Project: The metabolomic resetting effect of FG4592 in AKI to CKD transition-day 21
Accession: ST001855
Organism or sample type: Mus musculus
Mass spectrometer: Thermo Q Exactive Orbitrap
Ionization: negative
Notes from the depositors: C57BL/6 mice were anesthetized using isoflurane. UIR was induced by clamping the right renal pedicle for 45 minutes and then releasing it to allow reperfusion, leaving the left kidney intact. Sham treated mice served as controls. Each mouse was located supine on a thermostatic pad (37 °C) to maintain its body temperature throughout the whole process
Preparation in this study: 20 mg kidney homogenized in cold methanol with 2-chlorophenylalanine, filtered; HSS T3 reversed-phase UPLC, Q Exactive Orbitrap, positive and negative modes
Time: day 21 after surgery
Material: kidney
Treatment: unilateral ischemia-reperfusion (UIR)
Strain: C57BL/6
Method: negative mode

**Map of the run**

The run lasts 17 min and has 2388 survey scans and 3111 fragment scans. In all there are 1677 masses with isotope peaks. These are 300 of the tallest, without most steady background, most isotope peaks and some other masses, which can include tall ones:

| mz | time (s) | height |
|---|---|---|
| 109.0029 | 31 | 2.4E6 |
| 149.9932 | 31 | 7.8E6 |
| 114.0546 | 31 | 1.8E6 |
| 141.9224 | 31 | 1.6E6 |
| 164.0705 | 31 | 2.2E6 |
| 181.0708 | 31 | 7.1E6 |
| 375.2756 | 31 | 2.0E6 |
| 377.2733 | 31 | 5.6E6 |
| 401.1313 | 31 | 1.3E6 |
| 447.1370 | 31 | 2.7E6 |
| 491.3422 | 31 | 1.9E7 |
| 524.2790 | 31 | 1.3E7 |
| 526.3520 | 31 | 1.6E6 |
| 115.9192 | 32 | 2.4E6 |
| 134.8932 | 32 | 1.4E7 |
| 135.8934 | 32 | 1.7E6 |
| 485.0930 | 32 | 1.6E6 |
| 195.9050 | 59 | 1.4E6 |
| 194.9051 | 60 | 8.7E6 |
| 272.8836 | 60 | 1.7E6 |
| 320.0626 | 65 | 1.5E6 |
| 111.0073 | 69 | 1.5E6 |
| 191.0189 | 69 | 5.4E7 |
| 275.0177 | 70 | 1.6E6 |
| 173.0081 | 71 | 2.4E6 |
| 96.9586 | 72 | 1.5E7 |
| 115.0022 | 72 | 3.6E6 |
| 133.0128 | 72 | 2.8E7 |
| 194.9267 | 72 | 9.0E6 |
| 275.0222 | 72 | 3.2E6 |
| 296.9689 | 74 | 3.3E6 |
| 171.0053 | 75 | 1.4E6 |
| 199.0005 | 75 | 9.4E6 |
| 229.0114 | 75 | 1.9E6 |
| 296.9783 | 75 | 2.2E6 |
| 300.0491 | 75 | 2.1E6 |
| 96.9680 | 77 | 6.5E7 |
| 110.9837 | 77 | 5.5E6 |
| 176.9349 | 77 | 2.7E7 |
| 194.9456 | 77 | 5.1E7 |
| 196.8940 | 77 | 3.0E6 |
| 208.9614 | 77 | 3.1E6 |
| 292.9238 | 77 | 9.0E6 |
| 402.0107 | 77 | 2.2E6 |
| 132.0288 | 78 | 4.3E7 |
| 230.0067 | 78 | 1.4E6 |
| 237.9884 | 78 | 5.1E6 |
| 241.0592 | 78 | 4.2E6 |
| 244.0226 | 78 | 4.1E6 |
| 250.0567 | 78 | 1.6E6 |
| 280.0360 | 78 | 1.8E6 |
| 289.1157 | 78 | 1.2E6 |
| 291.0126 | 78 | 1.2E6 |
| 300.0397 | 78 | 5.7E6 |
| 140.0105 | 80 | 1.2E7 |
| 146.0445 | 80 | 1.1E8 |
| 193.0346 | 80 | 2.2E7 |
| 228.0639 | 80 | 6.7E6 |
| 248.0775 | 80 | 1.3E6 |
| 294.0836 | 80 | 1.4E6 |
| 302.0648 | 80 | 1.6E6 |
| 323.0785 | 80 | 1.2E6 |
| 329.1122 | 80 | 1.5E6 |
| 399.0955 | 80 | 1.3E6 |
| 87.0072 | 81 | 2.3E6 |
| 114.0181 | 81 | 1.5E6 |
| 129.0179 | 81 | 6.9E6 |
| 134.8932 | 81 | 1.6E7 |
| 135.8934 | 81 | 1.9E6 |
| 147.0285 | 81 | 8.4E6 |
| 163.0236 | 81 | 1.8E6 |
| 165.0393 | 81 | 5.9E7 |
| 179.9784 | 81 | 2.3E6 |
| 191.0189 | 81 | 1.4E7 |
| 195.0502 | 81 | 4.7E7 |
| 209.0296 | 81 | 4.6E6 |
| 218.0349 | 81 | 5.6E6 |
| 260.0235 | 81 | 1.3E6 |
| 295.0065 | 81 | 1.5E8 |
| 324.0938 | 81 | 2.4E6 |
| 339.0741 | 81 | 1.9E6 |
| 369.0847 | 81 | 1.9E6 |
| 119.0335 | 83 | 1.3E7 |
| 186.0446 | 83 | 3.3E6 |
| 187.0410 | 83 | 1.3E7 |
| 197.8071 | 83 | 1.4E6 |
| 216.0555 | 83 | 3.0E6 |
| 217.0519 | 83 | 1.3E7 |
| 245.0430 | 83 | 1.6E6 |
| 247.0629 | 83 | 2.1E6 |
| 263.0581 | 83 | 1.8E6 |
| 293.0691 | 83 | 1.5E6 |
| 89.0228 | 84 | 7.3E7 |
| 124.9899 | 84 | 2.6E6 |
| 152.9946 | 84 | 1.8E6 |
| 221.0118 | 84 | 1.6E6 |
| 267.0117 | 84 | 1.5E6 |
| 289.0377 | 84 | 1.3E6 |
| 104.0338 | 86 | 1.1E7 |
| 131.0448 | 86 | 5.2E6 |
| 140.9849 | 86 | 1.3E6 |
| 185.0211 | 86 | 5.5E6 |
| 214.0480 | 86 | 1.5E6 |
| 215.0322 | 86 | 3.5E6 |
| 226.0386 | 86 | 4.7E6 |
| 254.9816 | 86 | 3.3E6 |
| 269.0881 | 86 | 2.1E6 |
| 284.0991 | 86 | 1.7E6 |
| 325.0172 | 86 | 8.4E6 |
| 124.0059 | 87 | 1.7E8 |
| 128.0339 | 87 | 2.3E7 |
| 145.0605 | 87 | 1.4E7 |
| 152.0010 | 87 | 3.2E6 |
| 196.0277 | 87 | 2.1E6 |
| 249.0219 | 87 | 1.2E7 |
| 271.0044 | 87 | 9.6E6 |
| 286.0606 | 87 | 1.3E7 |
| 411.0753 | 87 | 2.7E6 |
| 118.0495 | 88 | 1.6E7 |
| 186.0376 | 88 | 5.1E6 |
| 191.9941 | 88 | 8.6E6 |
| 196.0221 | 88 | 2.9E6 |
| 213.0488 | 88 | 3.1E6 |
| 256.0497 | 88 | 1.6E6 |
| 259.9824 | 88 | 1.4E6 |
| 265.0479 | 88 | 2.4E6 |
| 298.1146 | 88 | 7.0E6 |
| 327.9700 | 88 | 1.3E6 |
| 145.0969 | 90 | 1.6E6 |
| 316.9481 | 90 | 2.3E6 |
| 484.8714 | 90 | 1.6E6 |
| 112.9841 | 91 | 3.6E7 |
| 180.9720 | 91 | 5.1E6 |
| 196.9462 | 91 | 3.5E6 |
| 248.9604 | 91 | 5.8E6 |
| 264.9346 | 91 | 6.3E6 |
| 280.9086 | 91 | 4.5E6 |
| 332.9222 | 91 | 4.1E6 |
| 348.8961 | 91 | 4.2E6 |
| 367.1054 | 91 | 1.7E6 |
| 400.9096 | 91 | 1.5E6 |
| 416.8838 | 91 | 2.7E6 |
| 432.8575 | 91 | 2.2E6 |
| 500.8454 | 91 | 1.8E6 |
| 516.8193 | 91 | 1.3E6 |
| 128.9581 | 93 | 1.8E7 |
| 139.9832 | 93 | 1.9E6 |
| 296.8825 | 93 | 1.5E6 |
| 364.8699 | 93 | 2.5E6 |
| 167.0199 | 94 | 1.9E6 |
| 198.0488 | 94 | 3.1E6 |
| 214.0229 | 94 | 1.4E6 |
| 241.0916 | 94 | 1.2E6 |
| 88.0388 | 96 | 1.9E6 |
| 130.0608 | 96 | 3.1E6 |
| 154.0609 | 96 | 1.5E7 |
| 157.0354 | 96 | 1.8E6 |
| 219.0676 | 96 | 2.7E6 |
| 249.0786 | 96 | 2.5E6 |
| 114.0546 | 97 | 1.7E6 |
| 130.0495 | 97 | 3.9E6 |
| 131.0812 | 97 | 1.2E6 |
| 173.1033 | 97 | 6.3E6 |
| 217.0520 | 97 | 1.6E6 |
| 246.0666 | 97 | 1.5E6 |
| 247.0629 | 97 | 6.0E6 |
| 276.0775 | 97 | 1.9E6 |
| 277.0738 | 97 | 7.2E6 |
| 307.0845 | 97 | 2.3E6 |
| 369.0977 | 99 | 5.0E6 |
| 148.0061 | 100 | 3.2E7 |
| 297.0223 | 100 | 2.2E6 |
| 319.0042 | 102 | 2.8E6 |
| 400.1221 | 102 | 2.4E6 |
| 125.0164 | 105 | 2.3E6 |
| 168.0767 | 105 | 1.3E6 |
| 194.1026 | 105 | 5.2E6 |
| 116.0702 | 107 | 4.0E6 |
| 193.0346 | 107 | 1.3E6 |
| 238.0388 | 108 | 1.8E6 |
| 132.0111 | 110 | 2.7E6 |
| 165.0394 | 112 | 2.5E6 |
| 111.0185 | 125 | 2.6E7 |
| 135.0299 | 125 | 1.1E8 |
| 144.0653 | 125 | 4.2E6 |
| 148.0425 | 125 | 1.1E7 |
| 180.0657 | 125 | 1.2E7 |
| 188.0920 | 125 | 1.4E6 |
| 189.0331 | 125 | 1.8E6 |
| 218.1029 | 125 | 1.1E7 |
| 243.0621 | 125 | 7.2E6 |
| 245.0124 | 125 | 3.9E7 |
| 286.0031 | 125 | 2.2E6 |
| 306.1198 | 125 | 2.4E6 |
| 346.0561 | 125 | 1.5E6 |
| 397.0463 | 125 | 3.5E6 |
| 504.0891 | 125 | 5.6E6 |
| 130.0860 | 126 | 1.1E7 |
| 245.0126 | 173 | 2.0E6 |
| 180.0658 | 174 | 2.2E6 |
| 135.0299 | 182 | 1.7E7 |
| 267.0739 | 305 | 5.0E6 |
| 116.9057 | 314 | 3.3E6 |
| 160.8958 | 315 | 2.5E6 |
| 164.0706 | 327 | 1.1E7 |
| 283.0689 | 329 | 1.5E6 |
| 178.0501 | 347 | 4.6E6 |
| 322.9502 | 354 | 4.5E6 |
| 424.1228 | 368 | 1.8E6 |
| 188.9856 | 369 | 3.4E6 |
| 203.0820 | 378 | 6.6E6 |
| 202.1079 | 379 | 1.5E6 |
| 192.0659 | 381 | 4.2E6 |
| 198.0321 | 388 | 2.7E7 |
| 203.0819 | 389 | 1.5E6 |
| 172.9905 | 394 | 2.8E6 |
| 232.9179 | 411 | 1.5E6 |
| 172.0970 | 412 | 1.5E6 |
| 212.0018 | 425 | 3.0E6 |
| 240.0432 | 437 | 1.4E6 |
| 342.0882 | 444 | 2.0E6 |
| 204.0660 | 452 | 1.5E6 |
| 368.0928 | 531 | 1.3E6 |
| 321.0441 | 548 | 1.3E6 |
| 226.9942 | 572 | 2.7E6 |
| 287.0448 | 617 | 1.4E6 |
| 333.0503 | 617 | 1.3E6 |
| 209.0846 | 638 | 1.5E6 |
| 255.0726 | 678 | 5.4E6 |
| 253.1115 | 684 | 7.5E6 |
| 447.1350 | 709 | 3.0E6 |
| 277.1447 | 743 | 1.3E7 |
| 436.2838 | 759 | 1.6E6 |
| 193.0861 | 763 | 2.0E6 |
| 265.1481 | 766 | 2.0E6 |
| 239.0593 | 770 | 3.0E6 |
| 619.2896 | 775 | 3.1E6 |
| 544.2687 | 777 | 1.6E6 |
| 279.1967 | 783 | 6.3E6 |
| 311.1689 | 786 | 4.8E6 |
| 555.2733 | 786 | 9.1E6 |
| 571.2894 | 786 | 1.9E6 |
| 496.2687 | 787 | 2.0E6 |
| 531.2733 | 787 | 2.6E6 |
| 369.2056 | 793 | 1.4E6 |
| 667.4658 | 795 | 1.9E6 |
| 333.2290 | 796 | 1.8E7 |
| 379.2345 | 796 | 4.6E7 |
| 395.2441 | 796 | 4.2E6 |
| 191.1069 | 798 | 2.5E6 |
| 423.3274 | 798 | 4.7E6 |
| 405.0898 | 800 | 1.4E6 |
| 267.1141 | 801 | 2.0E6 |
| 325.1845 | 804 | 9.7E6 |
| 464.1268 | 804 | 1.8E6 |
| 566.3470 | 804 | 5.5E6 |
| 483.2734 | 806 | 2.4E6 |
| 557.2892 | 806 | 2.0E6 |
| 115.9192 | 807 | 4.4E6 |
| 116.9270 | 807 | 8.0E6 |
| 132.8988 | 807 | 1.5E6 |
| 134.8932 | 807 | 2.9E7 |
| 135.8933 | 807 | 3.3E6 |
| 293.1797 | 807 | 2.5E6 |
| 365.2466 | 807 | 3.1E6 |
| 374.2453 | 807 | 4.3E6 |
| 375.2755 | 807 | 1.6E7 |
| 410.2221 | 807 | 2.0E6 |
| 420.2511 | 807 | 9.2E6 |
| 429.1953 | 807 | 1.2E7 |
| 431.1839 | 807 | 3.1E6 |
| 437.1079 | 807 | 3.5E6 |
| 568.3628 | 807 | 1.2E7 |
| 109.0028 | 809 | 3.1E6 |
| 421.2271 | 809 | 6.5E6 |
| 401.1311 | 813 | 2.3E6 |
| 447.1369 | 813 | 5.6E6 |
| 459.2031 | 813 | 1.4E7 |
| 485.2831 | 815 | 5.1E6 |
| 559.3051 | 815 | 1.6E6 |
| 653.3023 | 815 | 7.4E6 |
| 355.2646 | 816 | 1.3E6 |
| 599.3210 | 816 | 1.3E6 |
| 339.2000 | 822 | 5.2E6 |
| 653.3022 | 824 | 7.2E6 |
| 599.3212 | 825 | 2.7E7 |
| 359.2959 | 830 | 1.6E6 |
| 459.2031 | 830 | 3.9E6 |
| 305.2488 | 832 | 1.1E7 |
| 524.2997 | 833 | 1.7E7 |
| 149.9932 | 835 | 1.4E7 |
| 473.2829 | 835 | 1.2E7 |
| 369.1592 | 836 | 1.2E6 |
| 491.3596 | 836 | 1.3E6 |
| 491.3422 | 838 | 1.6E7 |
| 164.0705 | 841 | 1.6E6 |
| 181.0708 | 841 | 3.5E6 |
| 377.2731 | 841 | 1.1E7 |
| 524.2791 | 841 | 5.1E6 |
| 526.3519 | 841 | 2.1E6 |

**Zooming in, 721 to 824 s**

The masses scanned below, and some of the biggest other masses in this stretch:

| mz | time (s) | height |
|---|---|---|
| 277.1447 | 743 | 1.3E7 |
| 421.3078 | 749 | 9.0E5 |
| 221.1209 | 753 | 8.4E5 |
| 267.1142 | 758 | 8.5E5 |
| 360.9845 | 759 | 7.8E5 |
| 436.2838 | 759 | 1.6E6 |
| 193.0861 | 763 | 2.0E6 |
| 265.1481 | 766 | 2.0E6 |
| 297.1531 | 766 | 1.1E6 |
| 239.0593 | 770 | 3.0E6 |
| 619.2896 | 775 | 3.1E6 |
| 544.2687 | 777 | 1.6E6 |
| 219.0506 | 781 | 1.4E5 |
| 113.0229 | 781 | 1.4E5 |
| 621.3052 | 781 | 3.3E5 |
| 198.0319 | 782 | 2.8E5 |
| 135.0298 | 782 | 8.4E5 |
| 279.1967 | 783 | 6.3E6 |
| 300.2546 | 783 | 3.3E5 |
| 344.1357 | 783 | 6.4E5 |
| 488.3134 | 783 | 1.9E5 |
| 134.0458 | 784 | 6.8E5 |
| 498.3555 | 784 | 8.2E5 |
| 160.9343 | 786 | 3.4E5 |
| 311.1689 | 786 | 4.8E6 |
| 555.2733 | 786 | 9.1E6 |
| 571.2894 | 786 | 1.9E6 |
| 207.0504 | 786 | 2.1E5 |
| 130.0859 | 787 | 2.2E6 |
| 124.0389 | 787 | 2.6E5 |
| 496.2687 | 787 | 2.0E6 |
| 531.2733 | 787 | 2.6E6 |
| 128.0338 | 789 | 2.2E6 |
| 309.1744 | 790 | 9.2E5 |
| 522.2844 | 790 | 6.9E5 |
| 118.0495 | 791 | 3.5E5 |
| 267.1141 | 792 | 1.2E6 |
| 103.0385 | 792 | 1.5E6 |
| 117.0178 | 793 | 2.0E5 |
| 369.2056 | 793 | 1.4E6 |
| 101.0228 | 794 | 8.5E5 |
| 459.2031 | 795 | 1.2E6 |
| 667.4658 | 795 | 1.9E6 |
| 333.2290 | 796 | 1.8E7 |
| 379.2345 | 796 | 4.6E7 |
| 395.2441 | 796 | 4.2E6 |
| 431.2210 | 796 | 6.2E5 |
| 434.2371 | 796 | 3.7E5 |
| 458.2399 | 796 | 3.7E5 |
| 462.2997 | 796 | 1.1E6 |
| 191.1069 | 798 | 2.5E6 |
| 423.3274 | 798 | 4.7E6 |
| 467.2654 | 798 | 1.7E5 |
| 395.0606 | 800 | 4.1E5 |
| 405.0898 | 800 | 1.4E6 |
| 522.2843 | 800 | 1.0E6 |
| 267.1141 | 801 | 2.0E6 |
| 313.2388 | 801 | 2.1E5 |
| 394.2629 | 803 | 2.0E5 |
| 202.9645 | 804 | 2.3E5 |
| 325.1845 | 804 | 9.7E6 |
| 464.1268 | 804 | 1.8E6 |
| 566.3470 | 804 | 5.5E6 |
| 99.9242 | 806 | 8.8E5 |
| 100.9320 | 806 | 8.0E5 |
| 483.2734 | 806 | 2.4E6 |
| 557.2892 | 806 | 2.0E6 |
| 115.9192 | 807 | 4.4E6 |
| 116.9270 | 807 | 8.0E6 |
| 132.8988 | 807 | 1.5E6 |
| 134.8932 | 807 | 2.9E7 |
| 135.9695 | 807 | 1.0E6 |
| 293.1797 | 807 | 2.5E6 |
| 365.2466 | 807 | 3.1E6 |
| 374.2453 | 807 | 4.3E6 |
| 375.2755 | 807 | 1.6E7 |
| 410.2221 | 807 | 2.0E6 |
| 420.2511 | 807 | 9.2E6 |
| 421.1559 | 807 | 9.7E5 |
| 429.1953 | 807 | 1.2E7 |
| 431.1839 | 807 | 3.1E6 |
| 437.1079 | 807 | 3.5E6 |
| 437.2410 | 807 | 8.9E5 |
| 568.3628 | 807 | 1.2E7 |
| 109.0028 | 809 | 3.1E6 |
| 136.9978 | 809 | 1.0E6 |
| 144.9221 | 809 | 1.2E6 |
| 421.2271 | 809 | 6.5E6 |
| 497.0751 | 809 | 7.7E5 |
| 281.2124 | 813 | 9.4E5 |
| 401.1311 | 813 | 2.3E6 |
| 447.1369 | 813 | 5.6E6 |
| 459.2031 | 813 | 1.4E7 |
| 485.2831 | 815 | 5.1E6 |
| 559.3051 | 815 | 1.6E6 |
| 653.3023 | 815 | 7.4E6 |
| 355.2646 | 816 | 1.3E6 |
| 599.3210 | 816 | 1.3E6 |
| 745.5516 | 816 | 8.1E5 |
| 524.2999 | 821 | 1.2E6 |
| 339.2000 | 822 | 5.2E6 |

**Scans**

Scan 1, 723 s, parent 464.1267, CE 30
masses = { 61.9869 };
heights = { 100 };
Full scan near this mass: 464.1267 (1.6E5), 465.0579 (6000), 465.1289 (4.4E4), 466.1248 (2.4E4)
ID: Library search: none. Candidate ion formulas, none certain: C24H22N3O5S- 0.09.

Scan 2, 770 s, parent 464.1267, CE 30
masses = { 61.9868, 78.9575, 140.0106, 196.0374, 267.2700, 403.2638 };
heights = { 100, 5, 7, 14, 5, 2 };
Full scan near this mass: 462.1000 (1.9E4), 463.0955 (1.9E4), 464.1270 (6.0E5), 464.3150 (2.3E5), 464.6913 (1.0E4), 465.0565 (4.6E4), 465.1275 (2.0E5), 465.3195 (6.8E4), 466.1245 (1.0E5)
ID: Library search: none. Candidate ion formulas, none certain: C25H23NO6P- 0.11.

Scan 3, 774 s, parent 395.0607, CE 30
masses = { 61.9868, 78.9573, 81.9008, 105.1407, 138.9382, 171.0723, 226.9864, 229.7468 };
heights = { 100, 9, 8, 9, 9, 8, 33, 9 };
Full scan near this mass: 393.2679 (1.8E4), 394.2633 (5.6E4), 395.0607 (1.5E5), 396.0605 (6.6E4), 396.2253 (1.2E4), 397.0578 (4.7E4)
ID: Reads as inorganic or metal-containing ion. Confidence 0.65.

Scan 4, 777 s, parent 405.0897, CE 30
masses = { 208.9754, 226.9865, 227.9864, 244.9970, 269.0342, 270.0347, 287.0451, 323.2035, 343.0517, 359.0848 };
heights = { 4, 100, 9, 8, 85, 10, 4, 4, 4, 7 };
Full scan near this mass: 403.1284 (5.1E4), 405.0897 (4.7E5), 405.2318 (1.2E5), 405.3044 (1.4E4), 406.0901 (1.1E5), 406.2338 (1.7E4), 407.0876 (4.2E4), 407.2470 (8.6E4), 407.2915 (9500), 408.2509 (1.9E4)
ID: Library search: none. Candidate ion formulas, none certain: C19H15F2N2O6- 0.21.

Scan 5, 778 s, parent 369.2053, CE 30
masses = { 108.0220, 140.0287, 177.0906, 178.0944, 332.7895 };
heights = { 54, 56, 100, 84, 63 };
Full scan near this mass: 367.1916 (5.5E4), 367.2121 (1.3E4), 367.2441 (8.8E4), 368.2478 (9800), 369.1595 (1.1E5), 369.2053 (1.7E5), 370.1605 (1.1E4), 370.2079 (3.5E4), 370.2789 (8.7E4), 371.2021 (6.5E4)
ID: Ion formula probably C23H29O4-.

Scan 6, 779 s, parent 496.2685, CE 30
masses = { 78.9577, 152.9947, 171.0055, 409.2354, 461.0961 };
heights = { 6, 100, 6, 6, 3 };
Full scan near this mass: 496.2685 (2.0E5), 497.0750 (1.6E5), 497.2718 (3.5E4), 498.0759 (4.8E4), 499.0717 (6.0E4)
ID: Likely the lipid LPS 16:0 (C22H44NO9P, [M-H]-). Confidence 0.84.
Annotated peaks:
- 78.9577 = O3P-
- 152.9947 = C3H6O5P-
- 171.0055 = C3H8O6P-

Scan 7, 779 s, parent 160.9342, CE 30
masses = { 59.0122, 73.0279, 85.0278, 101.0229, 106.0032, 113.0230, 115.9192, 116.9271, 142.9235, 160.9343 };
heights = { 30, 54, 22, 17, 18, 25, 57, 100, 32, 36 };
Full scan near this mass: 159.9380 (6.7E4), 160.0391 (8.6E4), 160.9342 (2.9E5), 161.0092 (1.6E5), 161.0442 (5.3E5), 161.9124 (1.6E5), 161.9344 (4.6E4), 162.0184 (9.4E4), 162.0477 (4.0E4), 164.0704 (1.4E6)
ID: Reads as inorganic or metal-containing ion. Confidence 0.80. The spectrum may be mixed.

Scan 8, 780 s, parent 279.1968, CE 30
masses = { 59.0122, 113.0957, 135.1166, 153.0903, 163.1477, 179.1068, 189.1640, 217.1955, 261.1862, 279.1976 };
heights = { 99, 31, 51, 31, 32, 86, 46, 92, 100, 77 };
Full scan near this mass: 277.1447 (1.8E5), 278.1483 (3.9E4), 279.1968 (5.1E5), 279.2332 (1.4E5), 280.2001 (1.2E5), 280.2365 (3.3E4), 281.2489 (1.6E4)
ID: Lipid FA 17:3;O (C17H28O3, [M-H]-), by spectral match. The places of the oxygens and of any double bond are not determined. Class: fatty acid.
Annotated peaks:
- 59.0122 = C2H3O2-
- 113.0957 = C7H13O-
- 135.1166 = C10H15-
- 163.1477 = C12H19-
- 179.1068 = C11H15O2-
- 189.1640 = C14H21-
- 217.1955 = C16H25-

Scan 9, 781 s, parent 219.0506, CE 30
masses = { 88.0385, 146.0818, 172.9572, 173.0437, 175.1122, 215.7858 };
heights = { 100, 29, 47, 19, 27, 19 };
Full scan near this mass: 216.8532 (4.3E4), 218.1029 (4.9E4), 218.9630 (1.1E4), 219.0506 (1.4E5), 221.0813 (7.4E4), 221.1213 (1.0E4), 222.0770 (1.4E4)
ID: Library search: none. No formula scored well. Neutral losses: CH2O2 to 173.0437. Fragments with one fitting formula: 88.0385 C3H6NO2-.

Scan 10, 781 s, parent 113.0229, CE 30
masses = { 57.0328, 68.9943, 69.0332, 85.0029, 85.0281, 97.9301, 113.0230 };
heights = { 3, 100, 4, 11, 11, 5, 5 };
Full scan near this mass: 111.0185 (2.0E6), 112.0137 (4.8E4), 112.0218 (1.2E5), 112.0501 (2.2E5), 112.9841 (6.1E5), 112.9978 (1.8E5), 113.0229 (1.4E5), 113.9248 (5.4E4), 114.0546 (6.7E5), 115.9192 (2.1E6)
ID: Ion C5H5O3-, likely [M-H]- of C5H6O3; structure open. Much of the strong signal is not assigned to this ion. The spectrum may be mixed.

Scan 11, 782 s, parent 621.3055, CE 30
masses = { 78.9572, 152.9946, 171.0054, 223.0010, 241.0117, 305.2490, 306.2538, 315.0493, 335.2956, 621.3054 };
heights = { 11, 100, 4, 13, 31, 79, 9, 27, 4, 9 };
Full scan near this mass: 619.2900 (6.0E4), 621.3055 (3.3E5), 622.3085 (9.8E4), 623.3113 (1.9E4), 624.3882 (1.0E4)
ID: Ion formula C29H50O12P-; adduct and structure open. Confidence 1.00. Likely class: Glycerophospholipids.
Annotated peaks:
- 78.9572 = O3P-
- 152.9946 = C3H6O5P-
- 171.0054 = C3H8O6P-
- 315.0493 = C16H11O7-
- 621.3054 = precursor

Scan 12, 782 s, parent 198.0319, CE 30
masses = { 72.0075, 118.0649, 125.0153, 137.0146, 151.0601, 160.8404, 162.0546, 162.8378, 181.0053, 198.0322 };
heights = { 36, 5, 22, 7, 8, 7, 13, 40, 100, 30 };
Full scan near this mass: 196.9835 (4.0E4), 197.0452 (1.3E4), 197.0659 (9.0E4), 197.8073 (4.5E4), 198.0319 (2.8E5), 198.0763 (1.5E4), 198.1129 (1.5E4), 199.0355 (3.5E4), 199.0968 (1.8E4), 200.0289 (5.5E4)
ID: Ion formula C9H9ClNO2-; adduct and structure open. Confidence 1.00. Likely class: Carboxylic acids and derivatives.
Annotated peaks:
- 72.0075 = C2H2NO2-
- 118.0649 = C8H8N-
- 125.0153 = C7H6Cl-
- 137.0146 = C8H6Cl-
- 162.0546 = C9H8NO2-
- 181.0053 = C9H6ClO2-
- 198.0322 = precursor

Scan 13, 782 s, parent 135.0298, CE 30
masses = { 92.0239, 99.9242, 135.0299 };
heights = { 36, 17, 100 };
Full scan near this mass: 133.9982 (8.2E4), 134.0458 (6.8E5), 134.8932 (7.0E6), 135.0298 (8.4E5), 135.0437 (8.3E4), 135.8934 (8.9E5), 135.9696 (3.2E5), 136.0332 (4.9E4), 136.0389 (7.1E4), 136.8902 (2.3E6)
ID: Ion formula C5H3N4O-; adduct and structure open. Confidence 0.92.
Annotated peaks:
- 92.0239 = C4H2N3-
- 135.0299 = precursor

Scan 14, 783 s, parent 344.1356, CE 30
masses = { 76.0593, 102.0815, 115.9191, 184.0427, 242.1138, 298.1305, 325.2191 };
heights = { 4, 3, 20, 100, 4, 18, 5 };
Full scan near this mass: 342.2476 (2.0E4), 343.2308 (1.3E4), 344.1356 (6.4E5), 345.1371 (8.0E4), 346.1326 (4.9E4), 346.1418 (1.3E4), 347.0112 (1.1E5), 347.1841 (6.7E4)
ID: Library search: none. Candidate ion formulas, none certain: C12H26NO8S- 0.39. Neutral losses: CH2O2 to 298.1305.

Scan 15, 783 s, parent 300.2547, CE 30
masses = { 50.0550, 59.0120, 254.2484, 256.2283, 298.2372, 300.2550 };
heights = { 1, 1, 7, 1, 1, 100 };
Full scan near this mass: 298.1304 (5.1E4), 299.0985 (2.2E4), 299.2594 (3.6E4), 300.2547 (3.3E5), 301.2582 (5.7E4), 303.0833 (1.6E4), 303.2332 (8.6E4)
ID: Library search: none. Candidate ion formulas, none certain: C17H34NO3- 0.74. Under C17H34NO3-: peaks explained: 254.2484 C16H32NO-, 59.0120 C2H3O2-. Neutral losses: CH2O2 to 254.2484.

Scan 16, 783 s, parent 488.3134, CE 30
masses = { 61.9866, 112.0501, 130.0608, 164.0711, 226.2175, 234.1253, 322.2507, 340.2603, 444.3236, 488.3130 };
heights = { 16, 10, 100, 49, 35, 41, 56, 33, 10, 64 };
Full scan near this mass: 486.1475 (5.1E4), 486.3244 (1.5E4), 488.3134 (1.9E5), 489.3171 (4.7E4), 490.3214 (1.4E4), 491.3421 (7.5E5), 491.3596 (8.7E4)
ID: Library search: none. No formula scored well. Neutral losses: CO2 to 444.3236.

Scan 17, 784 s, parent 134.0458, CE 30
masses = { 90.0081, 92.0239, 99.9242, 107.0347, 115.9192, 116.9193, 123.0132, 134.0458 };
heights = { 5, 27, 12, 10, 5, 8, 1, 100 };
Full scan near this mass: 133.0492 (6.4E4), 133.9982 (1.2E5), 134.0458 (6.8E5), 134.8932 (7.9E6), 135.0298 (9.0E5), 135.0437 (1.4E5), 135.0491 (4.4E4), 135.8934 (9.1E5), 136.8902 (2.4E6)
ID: Ion formula C5H4N5-; adduct and structure open. Confidence 0.92.
Annotated peaks:
- 90.0081 = C4N3-
- 92.0239 = C4H2N3-
- 107.0347 = C4H3N4-
- 134.0458 = precursor

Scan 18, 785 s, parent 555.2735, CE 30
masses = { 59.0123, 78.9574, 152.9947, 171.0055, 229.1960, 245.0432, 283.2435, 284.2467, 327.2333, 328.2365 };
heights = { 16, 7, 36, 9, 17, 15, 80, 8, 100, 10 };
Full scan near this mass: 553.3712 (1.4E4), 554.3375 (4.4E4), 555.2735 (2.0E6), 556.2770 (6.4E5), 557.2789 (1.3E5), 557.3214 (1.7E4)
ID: LPG 22:6, C28H45O9P, [M-H]-; lysophosphatidylglycerol by its class-specific fragments.
Annotated peaks:
- 59.0123 = C2H3O2-
- 78.9574 = O3P-
- 152.9947 = C3H6O5P-
- 171.0055 = C3H8O6P-
- 245.0432 = C13H9O5-

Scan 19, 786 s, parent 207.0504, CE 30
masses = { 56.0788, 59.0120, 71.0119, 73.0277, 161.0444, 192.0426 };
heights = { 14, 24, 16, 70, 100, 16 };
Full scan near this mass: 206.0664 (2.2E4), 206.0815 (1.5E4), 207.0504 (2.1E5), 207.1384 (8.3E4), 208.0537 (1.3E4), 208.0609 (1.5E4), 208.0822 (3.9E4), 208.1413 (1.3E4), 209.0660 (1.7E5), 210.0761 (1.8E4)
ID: Ion formula C7H11O7-; adduct and structure open. Confidence 1.00.
Annotated peaks:
- 59.0120 = C2H3O2-
- 71.0119 = C3H3O2-
- 73.0277 = C3H5O2-
- 161.0444 = C6H9O5-

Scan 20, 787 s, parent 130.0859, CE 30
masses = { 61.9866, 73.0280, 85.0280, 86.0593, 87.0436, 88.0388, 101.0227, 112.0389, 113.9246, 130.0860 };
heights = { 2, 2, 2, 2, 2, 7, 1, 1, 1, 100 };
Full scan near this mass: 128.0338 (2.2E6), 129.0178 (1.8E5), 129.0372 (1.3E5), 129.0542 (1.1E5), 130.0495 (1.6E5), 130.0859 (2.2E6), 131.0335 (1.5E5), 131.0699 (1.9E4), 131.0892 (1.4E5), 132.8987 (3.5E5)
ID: Ion formula C6H12NO2-; adduct and structure open. Confidence 1.00. Likely class: Carboxylic acids and derivatives.
Annotated peaks:
- 73.0280 = C3H5O2-
- 85.0280 = C4H5O2-
- 86.0593 = C4H8NO-
- 87.0436 = C4H7O2-
- 88.0388 = C3H6NO2-
- 130.0860 = precursor

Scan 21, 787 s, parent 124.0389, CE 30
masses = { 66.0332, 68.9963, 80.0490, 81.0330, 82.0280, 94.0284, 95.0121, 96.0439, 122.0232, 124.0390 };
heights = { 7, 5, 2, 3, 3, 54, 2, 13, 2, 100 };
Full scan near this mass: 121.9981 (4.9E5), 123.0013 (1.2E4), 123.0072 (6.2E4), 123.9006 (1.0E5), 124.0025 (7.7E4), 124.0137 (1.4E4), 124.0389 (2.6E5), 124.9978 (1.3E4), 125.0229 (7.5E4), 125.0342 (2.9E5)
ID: Ion C6H6NO2-, likely [M-H]- of C6H7NO2; structure open. Confidence 0.96. Likely class: Organooxygen compounds.
Chance of each structure for C6H7NO2 [M-H]-:
- 5-(hydroxymethyl)-1H-pyrrole-2-carbaldehyde, O=Cc1ccc(CO)[nH]1 (0.13)
- 4-(hydroxymethyl)-1H-pyrrole-2-carbaldehyde, O=Cc1cc(CO)c[nH]1 (0.13)
- 3-(hydroxymethyl)-1H-pyrrole-2-carbaldehyde, O=Cc1[nH]ccc1CO (0.09)
- not listed (0.65)
Annotated peaks:
- 66.0332 = C4H4N-
- 68.9963 = C3HO2-
- 80.0490 = C5H6N-
- 81.0330 = C5H5O-
- 82.0280 = C4H4NO-
- 94.0284 = C5H4NO-
- 95.0121 = C5H3O2-
- 96.0439 = C5H6NO-
- 124.0390 = precursor

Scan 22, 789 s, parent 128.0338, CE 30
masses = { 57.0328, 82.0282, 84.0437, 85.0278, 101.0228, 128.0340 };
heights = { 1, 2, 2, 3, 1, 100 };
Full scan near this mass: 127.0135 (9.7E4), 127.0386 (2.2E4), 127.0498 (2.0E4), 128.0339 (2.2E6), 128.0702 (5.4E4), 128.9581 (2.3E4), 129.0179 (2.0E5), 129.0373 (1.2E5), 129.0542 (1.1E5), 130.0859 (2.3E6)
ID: Ion formula C5H6NO3-; adduct and structure open. Confidence 0.92.
Annotated peaks:
- 57.0328 = C3H5O-
- 82.0282 = C4H4NO-
- 84.0437 = C4H6NO-
- 85.0278 = C4H5O2-
- 101.0228 = C4H5O3-
- 128.0340 = precursor

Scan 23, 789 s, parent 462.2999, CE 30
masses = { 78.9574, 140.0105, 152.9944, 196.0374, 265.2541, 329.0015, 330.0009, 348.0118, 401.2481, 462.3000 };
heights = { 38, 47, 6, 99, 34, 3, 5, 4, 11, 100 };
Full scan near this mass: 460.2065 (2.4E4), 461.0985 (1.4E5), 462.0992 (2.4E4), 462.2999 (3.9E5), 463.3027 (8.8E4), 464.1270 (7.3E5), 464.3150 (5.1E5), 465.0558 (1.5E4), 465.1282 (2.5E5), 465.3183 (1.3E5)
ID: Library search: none. Candidate ion formulas, none certain: C23H45NO6P- 0.31.

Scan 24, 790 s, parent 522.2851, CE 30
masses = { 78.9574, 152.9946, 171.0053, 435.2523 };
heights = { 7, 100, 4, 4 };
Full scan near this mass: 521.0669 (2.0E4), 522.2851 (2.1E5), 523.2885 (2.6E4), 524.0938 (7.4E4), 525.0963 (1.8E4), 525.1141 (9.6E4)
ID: Lipid LPS 18:1 (C24H46NO9P, [M-H]-); chains and positions are not fixed. Confidence 0.93.
Annotated peaks:
- 78.9574 = O3P-
- 152.9946 = C3H6O5P-
- 171.0053 = C3H8O6P-

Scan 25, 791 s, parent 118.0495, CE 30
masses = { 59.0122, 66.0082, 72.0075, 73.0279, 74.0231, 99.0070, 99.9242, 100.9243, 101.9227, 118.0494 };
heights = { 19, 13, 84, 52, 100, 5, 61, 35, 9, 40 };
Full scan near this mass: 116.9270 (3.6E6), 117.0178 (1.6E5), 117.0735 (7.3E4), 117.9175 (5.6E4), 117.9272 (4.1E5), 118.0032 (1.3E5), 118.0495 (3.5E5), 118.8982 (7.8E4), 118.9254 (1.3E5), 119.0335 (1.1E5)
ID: Ion C4H8NO3-, likely [M-H]- of C4H9NO3; structure open. Confidence 0.90.
Chance of each structure for C4H9NO3 [M-H]-:
- threonine, CC(O)C(N)C(=O)O (0.45)
- O-methylserine, COCC(N)C(=O)O (0.15)
- 1-nitrosobutane-2,3-diol, CC(O)C(O)CN=O (0.03)
- not listed (0.37)
Annotated peaks:
- 59.0122 = C2H3O2-
- 72.0075 = C2H2NO2-
- 73.0279 = C3H5O2-
- 74.0231 = C2H4NO2-
- 118.0494 = precursor

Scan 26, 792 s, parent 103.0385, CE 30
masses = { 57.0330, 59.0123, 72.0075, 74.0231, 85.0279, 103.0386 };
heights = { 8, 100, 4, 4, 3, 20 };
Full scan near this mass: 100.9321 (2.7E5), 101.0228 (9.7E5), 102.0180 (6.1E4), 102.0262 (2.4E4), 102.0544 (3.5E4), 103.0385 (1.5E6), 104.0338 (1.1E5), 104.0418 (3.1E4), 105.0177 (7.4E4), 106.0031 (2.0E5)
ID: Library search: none. No formula scored well. Fragments with one fitting formula: 59.0123 C2H3O2-, 57.0330 C3H5O-.

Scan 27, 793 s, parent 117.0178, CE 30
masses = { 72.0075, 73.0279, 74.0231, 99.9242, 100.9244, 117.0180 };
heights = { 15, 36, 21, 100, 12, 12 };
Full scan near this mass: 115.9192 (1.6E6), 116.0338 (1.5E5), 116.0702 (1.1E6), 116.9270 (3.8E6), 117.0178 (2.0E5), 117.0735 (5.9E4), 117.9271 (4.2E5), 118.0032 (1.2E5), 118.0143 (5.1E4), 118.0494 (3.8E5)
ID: Ion formula C4H5O4-; adduct and structure open. This scan alone may not settle the call. The spectrum may be mixed.

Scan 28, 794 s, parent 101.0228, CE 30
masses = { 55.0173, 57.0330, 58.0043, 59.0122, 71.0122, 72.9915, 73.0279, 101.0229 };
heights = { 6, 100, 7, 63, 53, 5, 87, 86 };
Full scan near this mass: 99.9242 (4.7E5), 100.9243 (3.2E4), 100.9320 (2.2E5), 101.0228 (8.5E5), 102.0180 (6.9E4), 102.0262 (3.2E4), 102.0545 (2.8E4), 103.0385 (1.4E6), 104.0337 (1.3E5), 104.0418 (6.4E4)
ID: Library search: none. No formula scored well. Neutral losses: CO to 73.0279, CH2O to 71.0122, C2H2O to 59.0122, CO2 to 57.0330. Fragments with one fitting formula: 73.0279 C3H5O2-, 72.9915 C2HO3-, 71.0122 C3H3O2-, 59.0122 C2H3O2-, 57.0330 C3H5O-, 55.0173 C3H3O-.

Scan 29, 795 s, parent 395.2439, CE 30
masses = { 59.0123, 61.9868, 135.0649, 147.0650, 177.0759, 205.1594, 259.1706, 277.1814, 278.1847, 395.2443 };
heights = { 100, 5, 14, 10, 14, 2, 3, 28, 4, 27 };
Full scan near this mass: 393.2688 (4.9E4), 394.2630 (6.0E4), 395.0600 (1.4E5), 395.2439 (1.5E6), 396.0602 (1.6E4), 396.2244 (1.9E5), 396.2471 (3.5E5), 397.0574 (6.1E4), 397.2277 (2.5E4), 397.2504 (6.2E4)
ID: [M-H]- of C22H36O6, probably CC(C)(C)c1cc(CCC(=O)OCC(CO)(CO)CO)cc(C(C)(C)C)c1O. Confidence 0.73.
Chance of each structure for C22H36O6 [M-H]-:
- CC(C)(C)c1cc(CCC(=O)OCC(CO)(CO)CO)cc(C(C)(C)C)c1O (0.73)
- CCCCc1cc(CCC(=O)OCC(CO)(CO)CO)cc(CCCC)c1O (0.03)
- not listed (0.24)
Annotated peaks:
- 59.0123 = C2H3O2- acetate or sugar cross-ring ion
- 135.0649 = C5H11O4-
- 147.0650 = C6H11O4-
- 177.0759 = C7H13O5-
- 395.2443 = precursor

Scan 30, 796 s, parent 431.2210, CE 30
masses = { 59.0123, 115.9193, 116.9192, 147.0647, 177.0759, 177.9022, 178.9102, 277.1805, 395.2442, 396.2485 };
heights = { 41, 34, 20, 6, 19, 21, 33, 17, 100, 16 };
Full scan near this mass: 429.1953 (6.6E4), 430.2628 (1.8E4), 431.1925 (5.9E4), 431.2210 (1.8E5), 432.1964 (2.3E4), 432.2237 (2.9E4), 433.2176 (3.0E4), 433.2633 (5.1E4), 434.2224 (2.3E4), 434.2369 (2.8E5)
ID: Comes out with scan 29, and together they fit one molecule, C22H36O6, as [M-H]- there and [M+Cl]- here. That would make the ion C22H36ClO6-.

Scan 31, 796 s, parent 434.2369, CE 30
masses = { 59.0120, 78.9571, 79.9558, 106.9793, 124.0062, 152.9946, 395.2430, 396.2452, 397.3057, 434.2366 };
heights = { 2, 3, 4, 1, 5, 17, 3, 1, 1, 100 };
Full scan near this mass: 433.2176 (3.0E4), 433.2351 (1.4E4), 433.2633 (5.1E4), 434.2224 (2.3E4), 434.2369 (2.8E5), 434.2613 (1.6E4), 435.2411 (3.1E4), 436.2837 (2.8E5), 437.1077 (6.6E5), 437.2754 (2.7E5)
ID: Likely the lipid LPA 18:2 (C21H39O7P, [M-H]-). What was isolated is the M+1 isotope of that ion. Confidence 0.81.

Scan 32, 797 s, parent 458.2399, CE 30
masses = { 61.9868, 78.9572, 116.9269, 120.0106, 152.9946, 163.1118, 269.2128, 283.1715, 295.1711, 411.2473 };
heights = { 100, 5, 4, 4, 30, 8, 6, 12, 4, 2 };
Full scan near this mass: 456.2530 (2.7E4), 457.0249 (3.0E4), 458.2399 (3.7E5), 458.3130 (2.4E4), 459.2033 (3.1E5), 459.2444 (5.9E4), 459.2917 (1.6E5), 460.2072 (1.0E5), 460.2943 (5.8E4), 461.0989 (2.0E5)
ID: Elutes with scan 29, and together they fit one molecule, C22H36O6, as [M-H]- there and [M+NO3]- here. Without that clue: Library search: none. Candidate ion formulas, none certain: C19H42NO7P2- 0.20.

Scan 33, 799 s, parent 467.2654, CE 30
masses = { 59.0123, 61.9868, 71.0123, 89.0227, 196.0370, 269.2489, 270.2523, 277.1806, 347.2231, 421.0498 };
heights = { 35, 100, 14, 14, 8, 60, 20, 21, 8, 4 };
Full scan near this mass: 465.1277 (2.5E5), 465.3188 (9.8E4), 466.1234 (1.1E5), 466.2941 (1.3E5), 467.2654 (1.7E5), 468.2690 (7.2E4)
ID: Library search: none. No formula scored well. Fragments with one fitting formula: 89.0227 C3H5O3-, 71.0123 C3H3O2-, 59.0123 C2H3O2-.

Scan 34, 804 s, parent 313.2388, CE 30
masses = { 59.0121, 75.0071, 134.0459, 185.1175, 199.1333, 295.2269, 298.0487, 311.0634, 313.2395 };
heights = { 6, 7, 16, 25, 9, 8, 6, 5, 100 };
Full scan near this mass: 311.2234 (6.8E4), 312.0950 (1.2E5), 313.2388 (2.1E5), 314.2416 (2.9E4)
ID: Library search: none. No formula scored well. Neutral losses: H2O to 295.2269. Fragments with one fitting formula: 75.0071 C2H3O3-, 59.0121 C2H3O2-.

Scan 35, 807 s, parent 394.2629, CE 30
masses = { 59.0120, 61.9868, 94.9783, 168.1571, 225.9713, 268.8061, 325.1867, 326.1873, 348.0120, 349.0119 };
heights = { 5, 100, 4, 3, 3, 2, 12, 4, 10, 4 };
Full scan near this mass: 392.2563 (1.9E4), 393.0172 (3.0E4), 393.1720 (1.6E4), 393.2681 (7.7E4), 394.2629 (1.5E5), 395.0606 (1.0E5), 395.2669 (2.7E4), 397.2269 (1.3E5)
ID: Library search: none. Candidate ion formulas, none certain: C19H40NO5S- 0.19. Fragments with one fitting formula: 59.0120 C2H3O2-.

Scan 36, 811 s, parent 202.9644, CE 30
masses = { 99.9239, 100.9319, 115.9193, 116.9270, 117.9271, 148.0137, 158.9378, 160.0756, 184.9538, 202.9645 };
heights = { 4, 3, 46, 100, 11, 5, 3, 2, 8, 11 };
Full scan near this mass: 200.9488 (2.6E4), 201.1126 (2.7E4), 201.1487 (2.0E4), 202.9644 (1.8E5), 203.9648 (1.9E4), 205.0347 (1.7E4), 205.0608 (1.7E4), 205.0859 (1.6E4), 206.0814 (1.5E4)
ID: Reads as inorganic or metal-containing ion. Confidence 0.80.

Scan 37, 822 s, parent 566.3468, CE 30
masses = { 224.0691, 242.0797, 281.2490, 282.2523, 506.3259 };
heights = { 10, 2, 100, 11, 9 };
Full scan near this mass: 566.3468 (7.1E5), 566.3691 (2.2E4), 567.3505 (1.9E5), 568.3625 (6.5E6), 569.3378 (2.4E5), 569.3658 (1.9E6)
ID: Fragments are those of a lysophosphatidylcholine. Mass fits LPC 18:1, C26H52NO7P, as [M+HCOO]-. Double-bond position and branching are not determined.
Annotated peaks:
- 224.0691 = C14H10NO2-

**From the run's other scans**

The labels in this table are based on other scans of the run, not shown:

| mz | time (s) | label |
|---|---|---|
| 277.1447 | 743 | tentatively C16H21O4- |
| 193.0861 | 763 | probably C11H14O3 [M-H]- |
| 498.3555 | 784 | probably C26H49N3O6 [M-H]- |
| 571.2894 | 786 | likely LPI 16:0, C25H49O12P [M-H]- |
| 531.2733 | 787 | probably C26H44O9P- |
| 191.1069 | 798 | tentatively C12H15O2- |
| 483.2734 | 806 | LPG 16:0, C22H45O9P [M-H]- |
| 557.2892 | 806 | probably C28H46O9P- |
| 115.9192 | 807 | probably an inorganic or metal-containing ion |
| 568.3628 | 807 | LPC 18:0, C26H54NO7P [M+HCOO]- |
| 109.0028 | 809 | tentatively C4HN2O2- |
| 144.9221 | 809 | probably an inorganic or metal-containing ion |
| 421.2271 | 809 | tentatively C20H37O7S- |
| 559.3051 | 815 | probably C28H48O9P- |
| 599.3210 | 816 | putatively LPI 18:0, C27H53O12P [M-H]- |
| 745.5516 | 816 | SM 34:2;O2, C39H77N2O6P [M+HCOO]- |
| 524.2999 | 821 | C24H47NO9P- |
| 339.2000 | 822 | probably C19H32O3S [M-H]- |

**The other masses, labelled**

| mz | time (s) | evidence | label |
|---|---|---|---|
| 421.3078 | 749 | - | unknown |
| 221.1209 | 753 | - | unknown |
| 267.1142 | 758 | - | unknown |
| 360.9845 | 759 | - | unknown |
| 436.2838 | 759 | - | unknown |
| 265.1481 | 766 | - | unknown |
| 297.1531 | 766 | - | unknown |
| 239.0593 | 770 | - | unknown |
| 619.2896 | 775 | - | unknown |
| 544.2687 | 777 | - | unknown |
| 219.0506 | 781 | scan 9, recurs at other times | unknown (perhaps background, or a peak's tail) |
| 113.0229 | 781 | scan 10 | probably C5H6O3 [M-H]- (the spectrum may be mixed) |
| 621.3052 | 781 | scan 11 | C29H50O12P- |
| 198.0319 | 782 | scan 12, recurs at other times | C9H9ClNO2- (perhaps background, or a peak's tail) |
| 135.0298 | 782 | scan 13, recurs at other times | C5H3N4O- (perhaps background, or a peak's tail) |
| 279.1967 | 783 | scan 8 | putatively FA 17:3;O, C17H28O3 [M-H]- |
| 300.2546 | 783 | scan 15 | unknown |
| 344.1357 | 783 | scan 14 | unknown |
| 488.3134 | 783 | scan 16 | unknown |
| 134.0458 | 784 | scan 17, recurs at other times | C5H4N5- (perhaps background, or a peak's tail) |
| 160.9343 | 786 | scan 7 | probably an inorganic or metal-containing ion |
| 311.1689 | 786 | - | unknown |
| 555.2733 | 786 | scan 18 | LPG 22:6, C28H45O9P [M-H]- |
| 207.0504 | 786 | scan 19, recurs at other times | C7H11O7- (perhaps background, or a peak's tail) |
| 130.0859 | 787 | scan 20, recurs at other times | C6H12NO2- (perhaps background, or a peak's tail) |
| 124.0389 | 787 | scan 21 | probably C6H7NO2 [M-H]- |
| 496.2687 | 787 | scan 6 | likely LPS 16:0, C22H44NO9P [M-H]- |
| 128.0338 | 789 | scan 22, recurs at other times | C5H6NO3- (perhaps background, or a peak's tail) |
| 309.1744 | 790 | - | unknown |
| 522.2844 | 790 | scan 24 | LPS 18:1, C24H46NO9P [M-H]- |
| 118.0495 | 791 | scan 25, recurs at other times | probably C4H9NO3 [M-H]- (perhaps background, or a peak's tail) |
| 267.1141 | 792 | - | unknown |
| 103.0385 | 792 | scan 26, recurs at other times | unknown (perhaps background, or a peak's tail) |
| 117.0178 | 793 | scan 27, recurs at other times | probably C4H5O4- (the spectrum may be mixed) (perhaps background, or a peak's tail) |
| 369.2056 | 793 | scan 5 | tentatively C23H29O4- |
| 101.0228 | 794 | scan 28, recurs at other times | unknown (perhaps background, or a peak's tail) |
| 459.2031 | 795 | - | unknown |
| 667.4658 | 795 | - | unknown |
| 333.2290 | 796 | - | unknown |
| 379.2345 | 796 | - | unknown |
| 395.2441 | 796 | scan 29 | likely CC(C)(C)c1cc(CCC(=O)OCC(CO)(CO)CO)cc(C(C)(C)C)c1O, C22H36O6 [M-H]-, usually a lab contaminant |
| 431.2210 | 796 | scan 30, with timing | probably [M+Cl]- of the molecule that gives 395.2441 (C22H36O6), usually a lab contaminant |
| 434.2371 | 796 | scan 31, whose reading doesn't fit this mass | unknown |
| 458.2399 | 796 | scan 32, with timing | probably [M+NO3]- of the molecule that gives 395.2441 (C22H36O6), usually a lab contaminant |
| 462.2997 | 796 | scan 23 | unknown |
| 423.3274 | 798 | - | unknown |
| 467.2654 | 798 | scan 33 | unknown |
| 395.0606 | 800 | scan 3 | probably an inorganic or metal-containing ion |
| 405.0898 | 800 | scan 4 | unknown |
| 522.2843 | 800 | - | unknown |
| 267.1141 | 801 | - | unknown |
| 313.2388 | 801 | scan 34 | unknown |
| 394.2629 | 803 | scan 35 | unknown |
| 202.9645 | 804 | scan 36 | probably an inorganic or metal-containing ion |
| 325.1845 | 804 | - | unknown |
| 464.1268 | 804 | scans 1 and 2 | unknown |
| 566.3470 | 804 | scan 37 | LPC 18:1, C26H52NO7P [M+HCOO]- |
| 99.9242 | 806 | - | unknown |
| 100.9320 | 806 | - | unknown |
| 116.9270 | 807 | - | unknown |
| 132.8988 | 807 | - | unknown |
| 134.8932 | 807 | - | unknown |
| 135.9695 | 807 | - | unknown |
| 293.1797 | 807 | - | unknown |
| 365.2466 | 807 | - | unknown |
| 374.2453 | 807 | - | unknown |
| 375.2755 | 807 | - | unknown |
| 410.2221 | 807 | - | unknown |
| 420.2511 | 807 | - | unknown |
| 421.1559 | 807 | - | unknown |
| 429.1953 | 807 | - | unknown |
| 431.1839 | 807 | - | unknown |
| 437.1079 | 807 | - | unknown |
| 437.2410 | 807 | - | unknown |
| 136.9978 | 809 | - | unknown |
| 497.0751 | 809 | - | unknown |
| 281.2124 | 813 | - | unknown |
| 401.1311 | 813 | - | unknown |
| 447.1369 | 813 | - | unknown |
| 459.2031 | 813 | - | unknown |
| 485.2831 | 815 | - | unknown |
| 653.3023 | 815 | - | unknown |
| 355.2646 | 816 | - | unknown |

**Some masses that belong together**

- At 796 s, 3 masses probably come from one molecule, likely CC(C)(C)c1cc(CCC(=O)OCC(CO)(CO)CO)cc(C(C)(C)C)c1O (C22H36O6), usually a lab contaminant: 395.2441 [M-H]-, 431.2210 [M+Cl]- and 458.2399 [M+NO3]-.